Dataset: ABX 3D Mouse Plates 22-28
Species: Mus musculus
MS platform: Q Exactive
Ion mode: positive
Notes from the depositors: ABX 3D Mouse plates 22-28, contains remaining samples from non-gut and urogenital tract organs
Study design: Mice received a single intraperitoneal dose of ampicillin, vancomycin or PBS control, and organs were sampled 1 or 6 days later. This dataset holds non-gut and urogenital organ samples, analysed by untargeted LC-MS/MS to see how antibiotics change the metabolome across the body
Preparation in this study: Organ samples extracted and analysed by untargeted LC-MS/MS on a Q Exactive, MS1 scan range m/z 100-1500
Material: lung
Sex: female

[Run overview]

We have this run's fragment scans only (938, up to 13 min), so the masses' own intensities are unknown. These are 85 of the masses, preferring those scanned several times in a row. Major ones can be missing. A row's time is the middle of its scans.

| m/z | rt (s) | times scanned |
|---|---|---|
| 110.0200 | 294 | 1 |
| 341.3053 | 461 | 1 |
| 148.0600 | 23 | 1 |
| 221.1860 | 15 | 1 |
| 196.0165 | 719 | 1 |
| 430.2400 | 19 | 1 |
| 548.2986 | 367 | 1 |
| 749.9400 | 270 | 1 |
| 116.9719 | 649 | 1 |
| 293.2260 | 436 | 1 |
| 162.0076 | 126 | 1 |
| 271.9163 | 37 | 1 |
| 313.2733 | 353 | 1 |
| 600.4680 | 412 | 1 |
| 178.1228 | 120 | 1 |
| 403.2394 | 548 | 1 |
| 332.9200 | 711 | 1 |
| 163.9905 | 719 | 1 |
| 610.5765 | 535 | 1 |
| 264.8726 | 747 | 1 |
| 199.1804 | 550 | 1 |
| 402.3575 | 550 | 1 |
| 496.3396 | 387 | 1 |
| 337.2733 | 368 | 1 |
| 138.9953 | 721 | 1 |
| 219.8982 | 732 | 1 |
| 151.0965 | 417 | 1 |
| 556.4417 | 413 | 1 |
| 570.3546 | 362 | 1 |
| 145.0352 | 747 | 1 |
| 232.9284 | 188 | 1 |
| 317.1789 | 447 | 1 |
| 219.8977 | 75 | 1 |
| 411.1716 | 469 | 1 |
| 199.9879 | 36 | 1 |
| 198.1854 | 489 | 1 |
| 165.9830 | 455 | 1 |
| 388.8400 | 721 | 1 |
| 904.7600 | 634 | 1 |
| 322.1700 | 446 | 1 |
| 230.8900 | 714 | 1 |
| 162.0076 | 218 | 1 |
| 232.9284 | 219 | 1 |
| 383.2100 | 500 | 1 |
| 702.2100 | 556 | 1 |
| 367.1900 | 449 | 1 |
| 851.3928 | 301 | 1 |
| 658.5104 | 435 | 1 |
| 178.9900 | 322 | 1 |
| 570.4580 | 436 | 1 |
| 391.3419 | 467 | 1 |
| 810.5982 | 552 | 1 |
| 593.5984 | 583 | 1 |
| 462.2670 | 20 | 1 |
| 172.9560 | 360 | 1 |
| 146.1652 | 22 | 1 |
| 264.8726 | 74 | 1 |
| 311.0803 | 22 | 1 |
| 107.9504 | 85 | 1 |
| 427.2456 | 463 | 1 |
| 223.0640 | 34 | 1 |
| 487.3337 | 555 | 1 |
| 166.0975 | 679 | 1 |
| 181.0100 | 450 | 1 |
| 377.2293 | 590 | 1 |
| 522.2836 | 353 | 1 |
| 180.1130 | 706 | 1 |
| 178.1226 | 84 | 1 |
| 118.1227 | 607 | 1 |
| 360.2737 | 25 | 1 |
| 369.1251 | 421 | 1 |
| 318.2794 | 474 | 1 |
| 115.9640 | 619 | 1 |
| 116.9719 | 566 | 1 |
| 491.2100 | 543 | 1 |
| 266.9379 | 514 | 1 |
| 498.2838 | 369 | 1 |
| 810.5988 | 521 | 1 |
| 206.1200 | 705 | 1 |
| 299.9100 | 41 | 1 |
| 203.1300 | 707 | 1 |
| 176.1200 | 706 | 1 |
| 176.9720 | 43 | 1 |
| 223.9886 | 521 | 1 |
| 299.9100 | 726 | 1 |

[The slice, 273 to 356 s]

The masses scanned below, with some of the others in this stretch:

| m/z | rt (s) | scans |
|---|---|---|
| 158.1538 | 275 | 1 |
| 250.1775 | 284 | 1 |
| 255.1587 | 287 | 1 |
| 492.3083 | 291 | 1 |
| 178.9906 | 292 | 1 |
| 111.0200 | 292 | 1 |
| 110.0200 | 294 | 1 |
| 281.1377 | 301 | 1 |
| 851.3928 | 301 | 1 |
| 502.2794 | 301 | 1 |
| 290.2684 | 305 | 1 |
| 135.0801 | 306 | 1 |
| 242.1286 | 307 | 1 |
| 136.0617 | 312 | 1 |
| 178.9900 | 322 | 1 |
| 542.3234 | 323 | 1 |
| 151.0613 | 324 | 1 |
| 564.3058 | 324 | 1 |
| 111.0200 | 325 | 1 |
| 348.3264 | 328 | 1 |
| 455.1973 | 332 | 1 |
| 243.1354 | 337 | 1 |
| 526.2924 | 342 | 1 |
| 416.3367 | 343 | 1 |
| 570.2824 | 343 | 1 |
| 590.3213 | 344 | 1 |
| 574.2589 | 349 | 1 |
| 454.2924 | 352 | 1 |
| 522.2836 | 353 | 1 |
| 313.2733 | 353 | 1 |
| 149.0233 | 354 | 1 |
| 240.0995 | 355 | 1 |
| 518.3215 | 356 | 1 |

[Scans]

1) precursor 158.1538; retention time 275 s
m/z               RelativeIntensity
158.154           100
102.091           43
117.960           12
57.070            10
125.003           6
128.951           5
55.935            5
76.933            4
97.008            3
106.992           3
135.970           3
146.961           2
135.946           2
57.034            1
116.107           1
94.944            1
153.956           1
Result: C9H20NO+; most likely C9H19NO as [M+H]+. No structure assigned.
Peak formulas, by exact mass: 57.070 C4H9+ | 102.091 C5H12NO+ (C4H8 lost) | 158.154 precursor

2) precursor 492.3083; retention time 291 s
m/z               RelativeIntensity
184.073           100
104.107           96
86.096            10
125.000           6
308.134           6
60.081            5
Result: Fragments are those of a lysophosphatidylcholine. Mass fits LPC 16:2, C24H46NO7P, as [M+H]+.
Peak formulas, by exact mass: 60.081 C3H10N+ | 86.096 C5H12N+ | 104.107 C5H14NO+ | 125.000 C2H6O4P+ | 184.073 C5H15NO4P+

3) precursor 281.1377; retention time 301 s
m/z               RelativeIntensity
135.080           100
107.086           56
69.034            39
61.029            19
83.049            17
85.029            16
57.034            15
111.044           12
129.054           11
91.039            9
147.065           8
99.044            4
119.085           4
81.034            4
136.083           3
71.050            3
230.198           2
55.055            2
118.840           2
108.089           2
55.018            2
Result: Composition C15H21O5+; not identified further.
Peak formulas, by exact mass: 57.034 C3H5O+ | 61.029 C2H5O2+ | 69.034 C4H5O+ | 83.049 C5H7O+ | 85.029 C4H5O2+ | 91.039 C3H7O3+ | 99.044 C5H7O2+ | 107.086 C8H11+ | 111.044 C6H7O2+ | 119.085 C9H11+ | 129.054 C6H9O3+ | 135.080 C9H11O+ | 147.065 C6H11O4+
Possible structures for C15H22O6 [M+H-H2O]+ (probability): Cc1ccc(C2OC(CO)C(O)C(C(O)CO)O2)cc1C: 0.27 | Cc1ccc(C2OCC(O)C(C(O)C(O)CO)O2)cc1C: 0.09 | Cc1ccc(C2OCC(O)C(C(O)C(O)CO)O2)c(C)c1: 0.07 | none of these: 0.57

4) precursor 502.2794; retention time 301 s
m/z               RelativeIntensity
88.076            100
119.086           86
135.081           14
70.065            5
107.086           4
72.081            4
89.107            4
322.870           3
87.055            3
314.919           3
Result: Low-mass fragments fit 135.081 C9H11O+, 119.086 C9H11+, 88.076 C4H10NO+, 70.065 C4H8N+.

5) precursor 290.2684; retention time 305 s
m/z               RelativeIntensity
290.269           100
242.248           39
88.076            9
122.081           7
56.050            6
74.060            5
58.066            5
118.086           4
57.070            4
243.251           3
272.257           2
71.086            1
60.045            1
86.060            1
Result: Composition C16H36NO3+; not identified further. Class: Organonitrogen compounds.
Peak formulas, by exact mass: 56.050 C3H6N+ | 57.070 C4H9+ | 58.066 C3H8N+ | 74.060 C3H8NO+ | 88.076 C4H10NO+ | 118.086 C5H12NO2+ | 122.081 C4H12NO3+ | 242.248 C15H32NO+ (CH4O2 lost) | 290.269 precursor

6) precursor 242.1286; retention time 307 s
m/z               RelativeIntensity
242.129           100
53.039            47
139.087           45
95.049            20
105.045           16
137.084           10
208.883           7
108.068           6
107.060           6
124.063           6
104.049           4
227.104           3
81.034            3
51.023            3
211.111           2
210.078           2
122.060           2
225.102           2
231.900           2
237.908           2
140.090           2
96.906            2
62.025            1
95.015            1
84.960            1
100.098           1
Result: [M+H]+ of C14H15N3O; a weak lead is 5-methoxy-2-methyl-4-phenyldiazenylaniline, COc1cc(N)c(C)cc1N=Nc1ccccc1 or something close to it. Class: Benzene and substituted derivatives.
Peak formulas, by exact mass: 51.023 C4H3+ | 53.039 C4H5+ | 81.034 C5H5O+ | 95.049 C6H7O+ | 104.049 C7H6N+ | 105.045 C6H5N2+ | 107.060 C6H7N2+ | 108.068 C6H8N2+• | 122.060 C7H8NO+ | 124.063 C6H8N2O+• | 137.084 C8H11NO+• | 139.087 C7H11N2O+ | 225.102 C14H13N2O+ (NH3 lost) | 242.129 precursor

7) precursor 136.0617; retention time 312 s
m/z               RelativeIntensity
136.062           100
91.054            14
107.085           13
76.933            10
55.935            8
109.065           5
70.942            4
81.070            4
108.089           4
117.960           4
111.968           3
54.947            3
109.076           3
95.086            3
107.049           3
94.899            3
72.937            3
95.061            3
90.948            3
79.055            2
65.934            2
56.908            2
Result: Best ion formula, uncertain: C5H6N5+. The call may need more than this one scan.

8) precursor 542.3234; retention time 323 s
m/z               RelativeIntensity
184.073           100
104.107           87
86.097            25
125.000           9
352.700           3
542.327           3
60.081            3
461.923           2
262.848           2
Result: Lipid: LPC 20:5 (C28H48NO7P, [M+H]+).
Peak formulas, by exact mass: 86.097 C5H12N+ | 104.107 C5H14NO+ | 125.000 C2H6O4P+ | 184.073 C5H15NO4P+ | 542.327 precursor

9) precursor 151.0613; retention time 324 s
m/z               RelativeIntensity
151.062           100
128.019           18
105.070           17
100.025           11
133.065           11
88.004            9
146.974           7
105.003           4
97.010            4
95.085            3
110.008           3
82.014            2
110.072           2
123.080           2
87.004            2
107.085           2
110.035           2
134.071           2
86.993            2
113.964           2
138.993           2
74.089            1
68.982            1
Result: Best ion formula, uncertain: C6H7N4O+. The call may need more than this one scan.

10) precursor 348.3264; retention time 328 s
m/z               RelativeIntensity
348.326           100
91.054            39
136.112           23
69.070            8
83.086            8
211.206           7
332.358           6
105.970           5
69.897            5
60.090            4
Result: Composition C23H42NO+; not identified further. Class: Benzene and substituted derivatives.
Peak formulas, by exact mass: 69.070 C5H9+ | 83.086 C6H11+ | 91.054 C7H7+ | 136.112 C9H14N+ | 211.206 C14H27O+ | 348.326 precursor

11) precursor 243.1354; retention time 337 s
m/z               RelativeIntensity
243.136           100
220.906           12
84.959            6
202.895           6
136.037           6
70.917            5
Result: Composition C14H20NaO2+; not identified further. This ion alone may not settle the call.

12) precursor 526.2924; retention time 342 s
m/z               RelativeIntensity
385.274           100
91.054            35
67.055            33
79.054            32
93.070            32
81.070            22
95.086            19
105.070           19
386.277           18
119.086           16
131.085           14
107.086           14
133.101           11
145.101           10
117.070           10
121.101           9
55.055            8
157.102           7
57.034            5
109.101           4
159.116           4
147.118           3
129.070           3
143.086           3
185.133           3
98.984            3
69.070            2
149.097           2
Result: Fragments are those of a lysophosphatidylethanolamine. Mass fits LPE 22:6, C27H44NO7P, as [M+H]+. Double-bond position and branching are not determined.
Peak formulas, by exact mass: 55.055 C4H7+ | 57.034 C3H5O+ | 67.055 C5H7+ | 79.054 C6H7+ | 81.070 C6H9+ | 91.054 C7H7+ | 93.070 C7H9+ | 95.086 C7H11+ | 105.070 C8H9+ | 107.086 C8H11+ | 117.070 C9H9+ | 119.086 C9H11+ | 121.101 C9H13+ | 131.085 C10H11+ | 133.101 C10H13+ | 145.101 C11H13+ | 157.102 C12H13+ | 385.274 C25H37O3+

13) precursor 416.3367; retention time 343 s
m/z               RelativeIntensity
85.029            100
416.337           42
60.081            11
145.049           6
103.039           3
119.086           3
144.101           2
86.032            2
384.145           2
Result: acylcarnitine; CAR 16:0;O; C23H45NO5; [M+H]+. The places of the oxygens and of any double bond are not determined.
Peak formulas, by exact mass: 60.081 C3H10N+ | 85.029 C4H5O2+ | 145.049 C6H9O4+ | 416.337 precursor

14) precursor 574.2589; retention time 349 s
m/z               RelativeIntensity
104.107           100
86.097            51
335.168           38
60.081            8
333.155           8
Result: Low-mass fragments fit 104.107 C5H14NO+, 86.097 C5H12N+, 60.081 C3H10N+.

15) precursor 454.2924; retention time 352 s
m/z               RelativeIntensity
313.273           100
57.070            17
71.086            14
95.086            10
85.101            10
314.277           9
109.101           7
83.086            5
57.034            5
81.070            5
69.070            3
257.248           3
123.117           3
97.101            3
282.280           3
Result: LPE 16:0, C21H44NO7P, [M+H]+; lysophosphatidylethanolamine by its class-specific fragments. Branching and the place of the chain on the backbone are not determined.
Peak formulas, by exact mass: 57.034 C3H5O+ | 57.070 C4H9+ | 71.086 C5H11+ | 81.070 C6H9+ | 83.086 C6H11+ | 85.101 C6H13+ | 95.086 C7H11+ | 109.101 C8H13+ | 313.273 C19H37O3+

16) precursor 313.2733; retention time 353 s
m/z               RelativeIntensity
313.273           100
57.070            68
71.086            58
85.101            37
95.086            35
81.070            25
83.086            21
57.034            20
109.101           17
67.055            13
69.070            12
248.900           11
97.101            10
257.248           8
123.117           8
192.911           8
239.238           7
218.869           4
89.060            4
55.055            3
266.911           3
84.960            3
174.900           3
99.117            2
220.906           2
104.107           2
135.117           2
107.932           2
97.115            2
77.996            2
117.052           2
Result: Composition C19H37O3+; not identified further. May be an in-source fragment.
Peak formulas, by exact mass: 55.055 C4H7+ | 57.034 C3H5O+ | 57.070 C4H9+ | 67.055 C5H7+ | 69.070 C5H9+ | 71.086 C5H11+ | 81.070 C6H9+ | 83.086 C6H11+ | 85.101 C6H13+ | 95.086 C7H11+ | 97.101 C7H13+ | 109.101 C8H13+ | 123.117 C9H15+ | 257.248 C16H33O2+ (C3H4O lost) | 313.273 precursor

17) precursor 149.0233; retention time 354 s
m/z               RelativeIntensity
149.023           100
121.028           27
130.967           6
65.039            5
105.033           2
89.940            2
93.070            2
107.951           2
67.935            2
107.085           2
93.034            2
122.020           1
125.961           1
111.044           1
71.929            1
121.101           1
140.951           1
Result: Composition C8H5O3+; not identified further.
Peak formulas, by exact mass: 65.039 C5H5+ (C3O3 lost) | 93.034 C6H5O+ (C2O2 lost) | 105.033 C7H5O+ (CO2 lost) | 121.028 C7H5O2+ (CO lost) | 149.023 precursor

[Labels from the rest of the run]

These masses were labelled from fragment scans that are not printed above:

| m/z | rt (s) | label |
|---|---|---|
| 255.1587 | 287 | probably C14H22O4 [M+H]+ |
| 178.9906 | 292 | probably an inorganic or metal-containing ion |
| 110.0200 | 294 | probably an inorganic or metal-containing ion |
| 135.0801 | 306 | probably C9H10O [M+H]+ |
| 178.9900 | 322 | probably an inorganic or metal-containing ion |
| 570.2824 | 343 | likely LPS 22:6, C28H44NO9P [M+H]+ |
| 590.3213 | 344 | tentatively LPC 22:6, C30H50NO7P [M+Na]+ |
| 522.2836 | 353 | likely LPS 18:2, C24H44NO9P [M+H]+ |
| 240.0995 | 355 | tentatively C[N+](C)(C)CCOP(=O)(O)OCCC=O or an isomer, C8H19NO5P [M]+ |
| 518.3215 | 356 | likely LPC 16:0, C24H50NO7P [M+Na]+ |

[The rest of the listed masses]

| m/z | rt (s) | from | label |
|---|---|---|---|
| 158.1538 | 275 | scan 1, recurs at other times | probably C9H19NO [M+H]+ (perhaps background, or a peak's tail) |
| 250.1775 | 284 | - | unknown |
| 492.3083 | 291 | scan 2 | LPC 16:2, C24H46NO7P [M+H]+ |
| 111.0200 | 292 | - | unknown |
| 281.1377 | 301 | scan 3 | C15H21O5+ |
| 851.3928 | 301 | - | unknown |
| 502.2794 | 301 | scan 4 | unknown |
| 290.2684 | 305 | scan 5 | C16H36NO3+ |
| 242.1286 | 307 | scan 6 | tentatively 5-methoxy-2-methyl-4-phenyldiazenylaniline or an isomer, C14H15N3O [M+H]+ |
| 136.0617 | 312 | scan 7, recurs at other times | tentatively C5H6N5+ (perhaps background, or a peak's tail) |
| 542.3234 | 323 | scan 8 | LPC 20:5, C28H48NO7P [M+H]+ |
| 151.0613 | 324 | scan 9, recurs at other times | tentatively C6H7N4O+ (perhaps background, or a peak's tail) |
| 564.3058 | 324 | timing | probably [M+Na]+ of the molecule that gives 542.3234 (LPC 20:5) |
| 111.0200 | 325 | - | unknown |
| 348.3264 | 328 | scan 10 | C23H42NO+ |
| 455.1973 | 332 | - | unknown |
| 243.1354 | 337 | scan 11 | probably C14H20NaO2+ |
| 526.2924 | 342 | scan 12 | LPE 22:6, C27H44NO7P [M+H]+ |
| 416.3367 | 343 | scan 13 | CAR 16:0;O, C23H45NO5 [M+H]+ |
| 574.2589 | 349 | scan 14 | unknown |
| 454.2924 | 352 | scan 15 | LPE 16:0, C21H44NO7P [M+H]+ |
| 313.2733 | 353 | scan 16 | C19H37O3+ |
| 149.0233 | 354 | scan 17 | C8H5O3+ |

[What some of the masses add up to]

- At 323 s, 2 masses probably come from one molecule, LPC 20:5 (C28H48NO7P): 542.3234 [M+H]+ and 564.3058 [M+Na]+.